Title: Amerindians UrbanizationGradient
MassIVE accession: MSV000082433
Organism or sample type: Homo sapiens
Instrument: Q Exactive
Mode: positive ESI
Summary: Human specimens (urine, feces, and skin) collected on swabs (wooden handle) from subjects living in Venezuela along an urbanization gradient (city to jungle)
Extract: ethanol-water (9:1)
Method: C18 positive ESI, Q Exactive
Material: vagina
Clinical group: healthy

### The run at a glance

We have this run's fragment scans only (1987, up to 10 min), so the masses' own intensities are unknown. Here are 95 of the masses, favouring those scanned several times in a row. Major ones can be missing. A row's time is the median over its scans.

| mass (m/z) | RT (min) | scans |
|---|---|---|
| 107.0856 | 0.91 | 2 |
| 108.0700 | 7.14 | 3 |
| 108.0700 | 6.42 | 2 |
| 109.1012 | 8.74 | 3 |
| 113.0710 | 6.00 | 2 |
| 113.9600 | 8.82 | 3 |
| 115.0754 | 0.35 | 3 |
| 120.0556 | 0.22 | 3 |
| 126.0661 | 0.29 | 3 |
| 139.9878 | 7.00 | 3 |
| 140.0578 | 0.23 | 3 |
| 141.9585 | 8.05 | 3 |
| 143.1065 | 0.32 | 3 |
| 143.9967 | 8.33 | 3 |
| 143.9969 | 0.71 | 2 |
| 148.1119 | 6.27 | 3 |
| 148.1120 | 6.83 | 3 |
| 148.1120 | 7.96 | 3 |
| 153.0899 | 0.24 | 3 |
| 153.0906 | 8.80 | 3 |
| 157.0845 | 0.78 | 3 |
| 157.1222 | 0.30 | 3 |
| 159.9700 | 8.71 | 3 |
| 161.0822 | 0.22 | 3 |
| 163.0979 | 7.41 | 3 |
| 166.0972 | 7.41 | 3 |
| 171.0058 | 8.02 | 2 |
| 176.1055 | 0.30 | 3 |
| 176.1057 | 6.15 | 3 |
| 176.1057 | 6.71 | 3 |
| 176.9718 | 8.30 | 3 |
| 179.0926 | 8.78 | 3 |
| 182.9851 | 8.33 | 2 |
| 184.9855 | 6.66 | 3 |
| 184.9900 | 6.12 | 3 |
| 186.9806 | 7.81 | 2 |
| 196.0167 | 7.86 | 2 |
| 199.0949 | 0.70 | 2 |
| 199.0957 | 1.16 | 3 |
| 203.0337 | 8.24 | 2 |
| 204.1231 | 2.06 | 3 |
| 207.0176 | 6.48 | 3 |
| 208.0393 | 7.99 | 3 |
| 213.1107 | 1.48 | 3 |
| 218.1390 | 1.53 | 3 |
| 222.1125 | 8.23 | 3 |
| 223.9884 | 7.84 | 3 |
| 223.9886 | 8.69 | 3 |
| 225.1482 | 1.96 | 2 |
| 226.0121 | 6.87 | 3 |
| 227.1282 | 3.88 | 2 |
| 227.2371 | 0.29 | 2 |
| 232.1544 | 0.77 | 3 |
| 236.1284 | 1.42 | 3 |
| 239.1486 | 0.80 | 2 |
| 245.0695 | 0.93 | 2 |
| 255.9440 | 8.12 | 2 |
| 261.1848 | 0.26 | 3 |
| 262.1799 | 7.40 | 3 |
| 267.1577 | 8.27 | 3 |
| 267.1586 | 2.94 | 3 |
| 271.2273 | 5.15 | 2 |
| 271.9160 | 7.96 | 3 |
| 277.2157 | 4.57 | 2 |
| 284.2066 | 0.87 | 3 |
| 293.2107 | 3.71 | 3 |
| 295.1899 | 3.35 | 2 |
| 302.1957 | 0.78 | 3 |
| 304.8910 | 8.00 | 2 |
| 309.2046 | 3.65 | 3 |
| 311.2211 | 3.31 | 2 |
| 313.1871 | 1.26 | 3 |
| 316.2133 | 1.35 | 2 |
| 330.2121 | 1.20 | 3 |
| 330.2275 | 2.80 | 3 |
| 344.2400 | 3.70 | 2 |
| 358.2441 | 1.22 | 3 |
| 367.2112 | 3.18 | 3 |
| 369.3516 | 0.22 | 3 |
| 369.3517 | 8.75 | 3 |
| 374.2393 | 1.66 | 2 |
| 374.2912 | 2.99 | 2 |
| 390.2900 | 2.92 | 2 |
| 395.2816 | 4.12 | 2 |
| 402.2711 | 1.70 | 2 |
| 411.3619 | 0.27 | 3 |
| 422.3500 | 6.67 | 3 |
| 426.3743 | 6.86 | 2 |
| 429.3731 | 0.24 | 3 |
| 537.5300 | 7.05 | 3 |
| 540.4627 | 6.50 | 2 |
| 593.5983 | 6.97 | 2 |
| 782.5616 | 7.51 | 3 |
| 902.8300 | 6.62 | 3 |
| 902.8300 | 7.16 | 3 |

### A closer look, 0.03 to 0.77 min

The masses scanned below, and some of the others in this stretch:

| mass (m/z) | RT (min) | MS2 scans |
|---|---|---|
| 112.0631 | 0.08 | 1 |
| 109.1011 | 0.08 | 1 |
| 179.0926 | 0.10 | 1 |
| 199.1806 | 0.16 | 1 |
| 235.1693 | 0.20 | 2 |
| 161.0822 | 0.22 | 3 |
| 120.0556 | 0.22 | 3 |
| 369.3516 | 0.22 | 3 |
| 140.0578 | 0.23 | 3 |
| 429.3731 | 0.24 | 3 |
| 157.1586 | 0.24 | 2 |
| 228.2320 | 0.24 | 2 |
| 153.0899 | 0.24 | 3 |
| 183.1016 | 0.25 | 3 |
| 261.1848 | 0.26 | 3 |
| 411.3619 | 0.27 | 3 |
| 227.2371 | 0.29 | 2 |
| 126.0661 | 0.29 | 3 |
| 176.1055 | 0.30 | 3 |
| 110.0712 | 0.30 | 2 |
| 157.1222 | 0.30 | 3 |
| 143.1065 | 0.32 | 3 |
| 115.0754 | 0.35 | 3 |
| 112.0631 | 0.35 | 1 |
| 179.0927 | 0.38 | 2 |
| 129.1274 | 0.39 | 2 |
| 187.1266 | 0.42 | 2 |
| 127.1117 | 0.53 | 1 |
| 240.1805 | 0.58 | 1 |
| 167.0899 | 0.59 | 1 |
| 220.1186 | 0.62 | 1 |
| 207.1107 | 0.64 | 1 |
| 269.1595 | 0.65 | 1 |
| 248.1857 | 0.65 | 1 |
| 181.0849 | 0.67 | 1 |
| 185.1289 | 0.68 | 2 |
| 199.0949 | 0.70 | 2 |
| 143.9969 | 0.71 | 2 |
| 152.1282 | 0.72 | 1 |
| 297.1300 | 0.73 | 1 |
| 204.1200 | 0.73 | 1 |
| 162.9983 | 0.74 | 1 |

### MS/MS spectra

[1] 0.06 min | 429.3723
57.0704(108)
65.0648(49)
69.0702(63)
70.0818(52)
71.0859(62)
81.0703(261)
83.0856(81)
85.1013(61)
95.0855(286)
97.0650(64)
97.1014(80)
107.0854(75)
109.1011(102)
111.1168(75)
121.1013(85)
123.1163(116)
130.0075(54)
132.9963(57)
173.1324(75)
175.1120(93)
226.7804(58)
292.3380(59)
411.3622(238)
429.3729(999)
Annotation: Composition C29H49O2+; not identified further.
Annotated peaks: 429.3729: C29H49O2+ (precursor); 411.3622: C29H47O+ (H2O lost); 175.1120: C12H15O+; 173.1324: C13H17+; 123.1163: C9H15+; 111.1168: C8H15+; 109.1011: C8H13+; 107.0854: C8H11+; 97.1014: C7H13+; 97.0650: C6H9O+; 95.0855: C7H11+; 85.1013: C6H13+; 83.0856: C6H11+; 81.0703: C6H9+; 71.0859: C5H11+; 69.0702: C5H9+; 57.0704: C4H9+

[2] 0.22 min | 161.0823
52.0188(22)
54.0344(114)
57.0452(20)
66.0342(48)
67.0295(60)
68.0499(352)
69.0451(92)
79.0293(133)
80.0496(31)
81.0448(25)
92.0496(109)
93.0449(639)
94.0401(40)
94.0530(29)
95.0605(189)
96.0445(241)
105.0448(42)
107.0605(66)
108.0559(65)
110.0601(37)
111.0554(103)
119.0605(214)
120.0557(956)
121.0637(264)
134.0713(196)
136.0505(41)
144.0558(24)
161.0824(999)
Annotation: Composition C8H9N4+; not identified further.
Annotated peaks: 161.0824: C8H9N4+ (precursor); 134.0713: C7H8N3+ (HCN lost); 121.0637: C6H7N3+•; 120.0557: C6H6N3+ (C2H3N lost); 119.0605: C7H7N2+ (CH2N2 lost); 108.0559: C5H6N3+ (C3H3N lost); 107.0605: C6H7N2+ (C2H2N2 lost); 105.0448: C6H5N2+ (C2H4N2 lost); 95.0605: C5H7N2+ (C3H2N2 lost); 94.0401: C4H4N3+ (C4H5N lost); 93.0449: C5H5N2+ (C3H4N2 lost); 92.0496: C6H6N+ (C2H3N3 lost); 79.0293: C4H3N2+ (C4H6N2 lost); 69.0451: C3H5N2+ (C5H4N2 lost); 68.0499: C4H6N+ (C4H3N3 lost); 67.0295: C3H3N2+ (C5H6N2 lost); 66.0342: C4H4N+ (C4H5N3 lost); 54.0344: C3H4N+

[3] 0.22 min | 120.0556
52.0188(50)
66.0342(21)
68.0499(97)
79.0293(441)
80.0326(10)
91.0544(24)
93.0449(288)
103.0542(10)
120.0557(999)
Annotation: Composition C6H6N3+; not identified further.
Annotated peaks: 120.0557: C6H6N3+ (precursor); 93.0449: C5H5N2+ (HCN lost); 79.0293: C4H3N2+ (C2H3N lost); 66.0342: C4H4N+ (C2H2N2 lost); 52.0188: C3H2N+ (C3H4N2 lost)

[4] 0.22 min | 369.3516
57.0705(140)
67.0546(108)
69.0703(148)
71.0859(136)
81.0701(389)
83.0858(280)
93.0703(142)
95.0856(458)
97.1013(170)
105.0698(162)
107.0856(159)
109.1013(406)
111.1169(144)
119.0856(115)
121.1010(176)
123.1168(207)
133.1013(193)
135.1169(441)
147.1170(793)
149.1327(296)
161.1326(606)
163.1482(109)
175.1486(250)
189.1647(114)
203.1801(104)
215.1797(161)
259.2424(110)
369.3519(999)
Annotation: Composition C27H45+; not identified further. Class: Steroids and steroid derivatives.
Annotated peaks: 369.3519: C27H45+ (precursor); 259.2424: C19H31+; 215.1797: C16H23+; 203.1801: C15H23+; 189.1647: C14H21+; 175.1486: C13H19+; 163.1482: C12H19+; 161.1326: C12H17+; 149.1327: C11H17+; 147.1170: C11H15+; 135.1169: C10H15+; 123.1168: C9H15+; 119.0856: C9H11+; 111.1169: C8H15+; 109.1013: C8H13+; 107.0856: C8H11+; 105.0698: C8H9+; 97.1013: C7H13+; 95.0856: C7H11+; 93.0703: C7H9+; 83.0858: C6H11+; 81.0701: C6H9+; 71.0859: C5H11+; 69.0703: C5H9+; 67.0546: C5H7+; 57.0705: C4H9+

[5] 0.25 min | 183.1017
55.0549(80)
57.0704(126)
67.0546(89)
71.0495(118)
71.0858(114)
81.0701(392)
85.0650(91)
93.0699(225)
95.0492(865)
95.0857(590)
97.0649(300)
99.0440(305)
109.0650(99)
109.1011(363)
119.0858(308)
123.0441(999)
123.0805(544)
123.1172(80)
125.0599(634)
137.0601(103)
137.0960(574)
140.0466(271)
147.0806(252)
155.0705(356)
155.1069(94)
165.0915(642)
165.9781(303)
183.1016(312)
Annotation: Composition C10H15O3+; not identified further.
Annotated peaks: 183.1016: C10H15O3+ (precursor); 165.0915: C10H13O2+ (H2O lost); 155.1069: C9H15O2+ (CO lost); 155.0705: C8H11O3+ (C2H4 lost); 147.0806: C10H11O+ (2 H2O lost); 140.0466: C7H8O3+•; 137.0960: C9H13O+ (CH2O2 lost); 137.0601: C8H9O2+ (C2H6O lost); 125.0599: C7H9O2+ (C3H6O lost); 123.0805: C8H11O+ (C2H4O2 lost); 123.0441: C7H7O2+ (C3H8O lost); 119.0858: C9H11+ (CH2O2 + H2O lost); 109.1011: C8H13+ (C2H2O3 lost); 109.0650: C7H9O+ (C3H6O2 lost); 99.0440: C5H7O2+ (C5H8O lost); 97.0649: C6H9O+ (C4H6O2 lost); 95.0857: C7H11+ (C3H4O3 lost); 95.0492: C6H7O+ (C4H8O2 lost); 93.0699: C7H9+ (C3H6O3 lost); 85.0650: C5H9O+ (C5H6O2 lost); 81.0701: C6H9+; 71.0858: C5H11+; 71.0495: C4H7O+; 67.0546: C5H7+; 57.0704: C4H9+; 55.0549: C4H7+

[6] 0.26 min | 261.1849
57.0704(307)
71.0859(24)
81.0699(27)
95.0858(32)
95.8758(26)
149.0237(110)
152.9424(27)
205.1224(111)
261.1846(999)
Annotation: Composition C17H25O2+; not identified further.
Possible structures for C17H24O2 [M+H]+ (probability): 0.08 1-(3,5-ditert-butyl-4-hydroxyphenyl)prop-2-en-1-one, C=CC(=O)c1cc(C(C)(C)C)c(O)c(C(C)(C)C)c1; 0.03 6,8-ditert-butyl-3,4-dihydrochromen-2-one, CC(C)(C)c1cc2c(c(C(C)(C)C)c1)OC(=O)CC2; 0.03 CC(=O)c1cc(C(C)(C)C)c(C=O)c(C(C)(C)C)c1 (in silico); 0.86 none of these
Annotated peaks: 261.1846: C17H25O2+ (precursor); 205.1224: C13H17O2+ (C4H8 lost); 95.0858: C7H11+; 81.0699: C6H9+; 71.0859: C5H11+; 57.0704: C4H9+

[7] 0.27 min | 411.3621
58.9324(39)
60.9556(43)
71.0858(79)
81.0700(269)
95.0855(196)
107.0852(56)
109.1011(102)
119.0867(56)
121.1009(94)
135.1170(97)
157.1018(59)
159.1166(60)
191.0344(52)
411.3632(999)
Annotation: Composition C29H47O+; not identified further.
Annotated peaks: 411.3632: C29H47O+ (precursor); 159.1166: C12H15+; 157.1018: C12H13+; 135.1170: C10H15+; 109.1011: C8H13+; 107.0852: C8H11+; 95.0855: C7H11+; 81.0700: C6H9+; 71.0858: C5H11+

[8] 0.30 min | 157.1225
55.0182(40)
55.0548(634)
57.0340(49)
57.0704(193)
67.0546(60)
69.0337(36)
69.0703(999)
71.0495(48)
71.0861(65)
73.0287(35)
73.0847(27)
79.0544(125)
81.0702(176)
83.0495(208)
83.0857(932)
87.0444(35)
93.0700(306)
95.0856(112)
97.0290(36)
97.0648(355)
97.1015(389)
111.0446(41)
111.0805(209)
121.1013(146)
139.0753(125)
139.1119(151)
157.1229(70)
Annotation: Ion C9H17O2+, likely [M+H]+ of C9H16O2; structure open.
Possible structures for C9H16O2 [M+H]+ (probability): 0.07 Hept-trans-2-en-1-yl acetate, CCCCC=CCOC(C)=O; 0.06 hex-2-en-1-yl propanoate, CCCC=CCOC(=O)CC; 0.04 Delta-nonalactone, CCCCC1CCCC(=O)O1; 0.03 Allyl hexanoate, C=CCOC(=O)CCCCC; 0.80 none of these
Annotated peaks: 157.1229: C9H17O2+ (precursor); 139.1119: C9H15O+ (H2O lost); 111.0805: C7H11O+ (C2H6O lost); 97.1015: C7H13+ (C2H4O2 lost); 97.0648: C6H9O+ (C3H8O lost); 95.0856: C7H11+ (C2H6O2 lost); 93.0700: C7H9+; 83.0857: C6H11+ (C3H6O2 lost); 83.0495: C5H7O+ (C4H10O lost); 81.0702: C6H9+ (C3H8O2 lost); 79.0544: C6H7+; 71.0861: C5H11+ (C4H6O2 lost); 71.0495: C4H7O+ (C5H10O lost); 69.0703: C5H9+ (C4H8O2 lost); 67.0546: C5H7+ (C4H10O2 lost); 57.0704: C4H9+; 57.0340: C3H5O+; 55.0548: C4H7+; 55.0182: C3H3O+

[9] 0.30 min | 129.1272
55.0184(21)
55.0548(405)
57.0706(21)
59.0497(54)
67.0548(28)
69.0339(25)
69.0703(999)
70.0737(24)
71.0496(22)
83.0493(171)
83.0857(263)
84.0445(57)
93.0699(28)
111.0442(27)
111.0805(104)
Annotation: Ion C8H17O+, likely [M+H]+ of C8H16O; structure open.
Possible structures for C8H16O [M+H]+ (probability): 0.10 1-Octen-3-ol, C=CC(O)CCCCC; 0.03 3,4-dimethylhexanal, CCC(C)C(C)CC=O; 0.87 none of these
Annotated peaks: 83.0857: C6H11+ (C2H6O lost); 69.0703: C5H9+ (C3H8O lost); 59.0497: C3H7O+ (C5H10 lost); 55.0548: C4H7+ (C4H10O lost)

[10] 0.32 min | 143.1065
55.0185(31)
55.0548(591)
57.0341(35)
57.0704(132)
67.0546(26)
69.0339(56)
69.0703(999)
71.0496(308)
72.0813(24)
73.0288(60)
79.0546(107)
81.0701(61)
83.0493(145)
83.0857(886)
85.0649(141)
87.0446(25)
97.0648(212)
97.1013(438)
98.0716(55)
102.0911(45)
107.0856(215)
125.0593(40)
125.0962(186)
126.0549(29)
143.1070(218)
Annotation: Ion C8H15O2+, likely [M+H]+ of C8H14O2; structure open.
Possible structures for C8H14O2 [M+H]+ (probability): 0.10 CCCC1CCCC(=O)O1; 0.90 none of these
Annotated peaks: 143.1070: C8H15O2+ (precursor); 125.0962: C8H13O+ (H2O lost); 107.0856: C8H11+ (2 H2O lost); 97.1013: C7H13+ (CH2O2 lost); 97.0648: C6H9O+ (C2H6O lost); 85.0649: C5H9O+ (C3H6O lost); 83.0857: C6H11+ (C2H4O2 lost); 83.0493: C5H7O+ (C3H8O lost); 81.0701: C6H9+ (C2H6O2 lost); 79.0546: C6H7+; 73.0288: C3H5O2+ (C5H10 lost); 71.0496: C4H7O+ (C4H8O lost); 69.0703: C5H9+ (C3H6O2 lost); 69.0339: C4H5O+ (C4H10O lost); 57.0704: C4H9+ (C4H6O2 lost); 55.0548: C4H7+ (C4H8O2 lost)

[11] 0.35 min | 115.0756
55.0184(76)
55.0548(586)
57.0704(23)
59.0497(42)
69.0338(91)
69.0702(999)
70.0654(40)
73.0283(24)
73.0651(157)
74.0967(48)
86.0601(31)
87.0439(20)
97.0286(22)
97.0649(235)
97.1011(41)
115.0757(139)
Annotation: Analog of Mevalolactone (CC1(O)CCOC(=O)C1); mass difference -15.9949, -O. That gives C6H10O2 ([M+H]+). Most simply one oxygen fewer (a deoxy form), position undetermined. Treat the relationship as a lead only.
Annotated peaks: 115.0757: C6H11O2+ (precursor); 97.0649: C6H9O+ (H2O lost); 87.0439: C4H7O2+ (C2H4 lost); 73.0651: C4H9O+ (C2H2O lost); 69.0702: C5H9+ (CH2O2 lost); 69.0338: C4H5O+ (C2H6O lost); 59.0497: C3H7O+ (C3H4O lost); 57.0704: C4H9+ (C2H2O2 lost); 55.0548: C4H7+ (C2H4O2 lost)

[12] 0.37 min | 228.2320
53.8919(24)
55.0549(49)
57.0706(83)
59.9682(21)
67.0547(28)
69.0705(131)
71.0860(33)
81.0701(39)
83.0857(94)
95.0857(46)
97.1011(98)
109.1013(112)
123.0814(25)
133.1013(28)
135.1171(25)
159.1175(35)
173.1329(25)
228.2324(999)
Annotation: Composition C14H30NO+; not identified further.
Annotated peaks: 228.2324: C14H30NO+ (precursor); 109.1013: C8H13+; 97.1011: C7H13+; 95.0857: C7H11+; 83.0857: C6H11+; 81.0701: C6H9+; 71.0860: C5H11+; 69.0705: C5H9+; 67.0547: C5H7+; 57.0706: C4H9+; 55.0549: C4H7+

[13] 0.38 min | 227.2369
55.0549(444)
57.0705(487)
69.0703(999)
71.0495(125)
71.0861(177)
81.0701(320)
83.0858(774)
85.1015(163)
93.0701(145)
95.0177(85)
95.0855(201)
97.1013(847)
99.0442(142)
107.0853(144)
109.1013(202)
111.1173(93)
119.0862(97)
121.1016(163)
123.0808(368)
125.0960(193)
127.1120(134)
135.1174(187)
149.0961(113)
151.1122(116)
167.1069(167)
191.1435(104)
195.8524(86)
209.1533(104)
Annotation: Ion C15H31O+, likely [M+H]+ of C15H30O; structure open.
Annotated peaks: 127.1120: C8H15O+; 111.1173: C8H15+; 109.1013: C8H13+; 97.1013: C7H13+; 95.0855: C7H11+; 85.1015: C6H13+; 83.0858: C6H11+; 81.0701: C6H9+; 71.0861: C5H11+; 71.0495: C4H7O+; 69.0703: C5H9+; 57.0705: C4H9+; 55.0549: C4H7+

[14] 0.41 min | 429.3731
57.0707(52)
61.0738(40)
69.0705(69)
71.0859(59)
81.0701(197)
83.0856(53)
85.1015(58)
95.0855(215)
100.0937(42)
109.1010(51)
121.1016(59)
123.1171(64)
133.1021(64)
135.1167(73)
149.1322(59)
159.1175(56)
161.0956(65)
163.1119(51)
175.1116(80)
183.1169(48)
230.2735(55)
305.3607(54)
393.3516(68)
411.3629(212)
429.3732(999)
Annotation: Composition C29H49O2+; not identified further. Class: Steroids and steroid derivatives.
Annotated peaks: 429.3732: C29H49O2+ (precursor); 411.3629: C29H47O+ (H2O lost); 393.3516: C29H45+ (2 H2O lost); 183.1169: C14H15+; 175.1116: C12H15O+; 163.1119: C11H15O+; 161.0956: C11H13O+; 159.1175: C12H15+; 149.1322: C11H17+; 135.1167: C10H15+; 123.1171: C9H15+; 109.1010: C8H13+; 95.0855: C7H11+; 85.1015: C6H13+; 83.0856: C6H11+; 81.0701: C6H9+; 71.0859: C5H11+; 69.0705: C5H9+; 57.0707: C4H9+

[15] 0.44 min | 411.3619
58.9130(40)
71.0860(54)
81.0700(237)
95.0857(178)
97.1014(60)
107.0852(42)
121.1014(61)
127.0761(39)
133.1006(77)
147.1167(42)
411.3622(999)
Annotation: Composition C29H47O+; not identified further.
Annotated peaks: 411.3622: C29H47O+ (precursor); 147.1167: C11H15+; 107.0852: C8H11+; 97.1014: C7H13+; 95.0857: C7H11+; 81.0700: C6H9+; 71.0860: C5H11+

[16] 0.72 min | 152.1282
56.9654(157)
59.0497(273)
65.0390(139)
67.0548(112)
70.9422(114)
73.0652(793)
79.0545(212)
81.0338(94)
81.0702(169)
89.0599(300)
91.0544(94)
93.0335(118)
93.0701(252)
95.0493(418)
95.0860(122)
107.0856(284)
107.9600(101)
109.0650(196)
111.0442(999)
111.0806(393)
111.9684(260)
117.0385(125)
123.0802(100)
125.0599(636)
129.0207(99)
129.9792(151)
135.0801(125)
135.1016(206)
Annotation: Composition C6H18NO3+; not identified further. Much of the strong signal is not assigned to this ion.

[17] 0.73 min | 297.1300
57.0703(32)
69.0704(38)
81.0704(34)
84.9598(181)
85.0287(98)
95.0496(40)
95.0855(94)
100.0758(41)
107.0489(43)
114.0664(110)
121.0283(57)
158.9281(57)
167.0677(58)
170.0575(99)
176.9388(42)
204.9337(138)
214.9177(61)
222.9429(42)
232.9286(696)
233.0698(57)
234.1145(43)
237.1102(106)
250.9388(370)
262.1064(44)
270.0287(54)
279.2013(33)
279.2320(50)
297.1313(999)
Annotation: Likely inorganic or metal-containing ion. This scan alone may not settle the call.

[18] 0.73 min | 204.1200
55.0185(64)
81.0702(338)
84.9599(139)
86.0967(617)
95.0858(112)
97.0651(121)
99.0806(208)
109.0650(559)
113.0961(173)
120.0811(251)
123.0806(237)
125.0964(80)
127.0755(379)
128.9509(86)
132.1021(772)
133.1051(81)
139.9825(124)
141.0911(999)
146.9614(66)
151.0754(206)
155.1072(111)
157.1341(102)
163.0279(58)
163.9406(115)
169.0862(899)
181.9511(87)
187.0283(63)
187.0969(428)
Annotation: Composition C7H19NNaO4+; not identified further. Another ion of the same compound would help confirm this.

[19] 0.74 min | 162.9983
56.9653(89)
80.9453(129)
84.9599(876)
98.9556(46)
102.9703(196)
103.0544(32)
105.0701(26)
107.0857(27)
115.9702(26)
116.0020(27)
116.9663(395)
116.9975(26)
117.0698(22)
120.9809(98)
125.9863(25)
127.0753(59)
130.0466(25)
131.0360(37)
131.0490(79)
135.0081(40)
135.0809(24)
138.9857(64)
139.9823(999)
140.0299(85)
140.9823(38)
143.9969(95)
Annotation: Likely inorganic or metal-containing ion. This scan alone may not settle the call.

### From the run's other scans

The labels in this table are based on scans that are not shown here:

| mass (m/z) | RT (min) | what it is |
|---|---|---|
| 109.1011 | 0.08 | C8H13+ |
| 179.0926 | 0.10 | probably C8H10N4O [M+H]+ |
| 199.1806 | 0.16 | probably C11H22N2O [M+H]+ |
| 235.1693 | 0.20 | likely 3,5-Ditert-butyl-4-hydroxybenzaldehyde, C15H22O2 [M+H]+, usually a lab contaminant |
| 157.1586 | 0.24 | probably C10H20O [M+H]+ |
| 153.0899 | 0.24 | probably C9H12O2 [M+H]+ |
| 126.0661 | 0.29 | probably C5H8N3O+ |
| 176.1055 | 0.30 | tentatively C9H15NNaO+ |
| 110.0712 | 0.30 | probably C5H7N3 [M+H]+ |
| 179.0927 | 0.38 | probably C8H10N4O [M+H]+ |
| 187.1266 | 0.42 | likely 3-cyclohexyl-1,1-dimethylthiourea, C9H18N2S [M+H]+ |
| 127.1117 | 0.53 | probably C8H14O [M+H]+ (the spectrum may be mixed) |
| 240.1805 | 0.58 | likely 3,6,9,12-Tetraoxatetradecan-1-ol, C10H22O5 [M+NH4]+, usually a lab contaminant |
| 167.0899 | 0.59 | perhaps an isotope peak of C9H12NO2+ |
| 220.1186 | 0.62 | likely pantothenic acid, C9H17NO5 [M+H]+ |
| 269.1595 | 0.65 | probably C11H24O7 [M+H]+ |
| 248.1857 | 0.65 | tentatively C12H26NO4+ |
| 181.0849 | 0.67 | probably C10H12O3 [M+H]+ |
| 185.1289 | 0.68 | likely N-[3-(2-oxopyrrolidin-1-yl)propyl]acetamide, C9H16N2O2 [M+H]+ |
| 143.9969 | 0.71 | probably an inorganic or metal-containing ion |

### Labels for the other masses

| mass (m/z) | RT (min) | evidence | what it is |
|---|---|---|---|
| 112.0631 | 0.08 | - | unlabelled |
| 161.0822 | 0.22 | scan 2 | C8H9N4+ |
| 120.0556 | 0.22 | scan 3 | C6H6N3+ |
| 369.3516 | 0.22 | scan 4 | C27H45+ |
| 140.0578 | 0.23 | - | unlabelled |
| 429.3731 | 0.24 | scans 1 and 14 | C29H49O2+ |
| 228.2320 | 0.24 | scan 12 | C14H30NO+ |
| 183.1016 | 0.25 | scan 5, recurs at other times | C10H15O3+ (perhaps background, or a peak's tail) |
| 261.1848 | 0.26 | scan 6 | C17H25O2+ |
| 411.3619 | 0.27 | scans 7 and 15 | C29H47O+ |
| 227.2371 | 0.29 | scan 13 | probably C15H30O [M+H]+ |
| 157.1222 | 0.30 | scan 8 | probably C9H16O2 [M+H]+ |
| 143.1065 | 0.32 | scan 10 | probably C8H14O2 [M+H]+ |
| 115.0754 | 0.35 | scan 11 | probably C6H10O2 [M+H]+ |
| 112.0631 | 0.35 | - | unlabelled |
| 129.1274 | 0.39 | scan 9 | probably C8H16O [M+H]+ |
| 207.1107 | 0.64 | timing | probably [M+Na]+ of the molecule that gives 185.1289 (likely N-[3-(2-oxopyrrolidin-1-yl)propyl]acetamide) |
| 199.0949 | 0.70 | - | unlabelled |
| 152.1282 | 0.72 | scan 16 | probably C6H18NO3+ (the spectrum may be mixed) |
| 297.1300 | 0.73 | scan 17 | probably an inorganic or metal-containing ion |
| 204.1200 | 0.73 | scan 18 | probably C7H19NNaO4+ |
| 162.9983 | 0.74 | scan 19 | probably an inorganic or metal-containing ion |

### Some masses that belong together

- At 0.68 min, 2 masses probably come from one molecule, likely N-[3-(2-oxopyrrolidin-1-yl)propyl]acetamide (C9H16N2O2): 185.1289 [M+H]+ and 207.1107 [M+Na]+.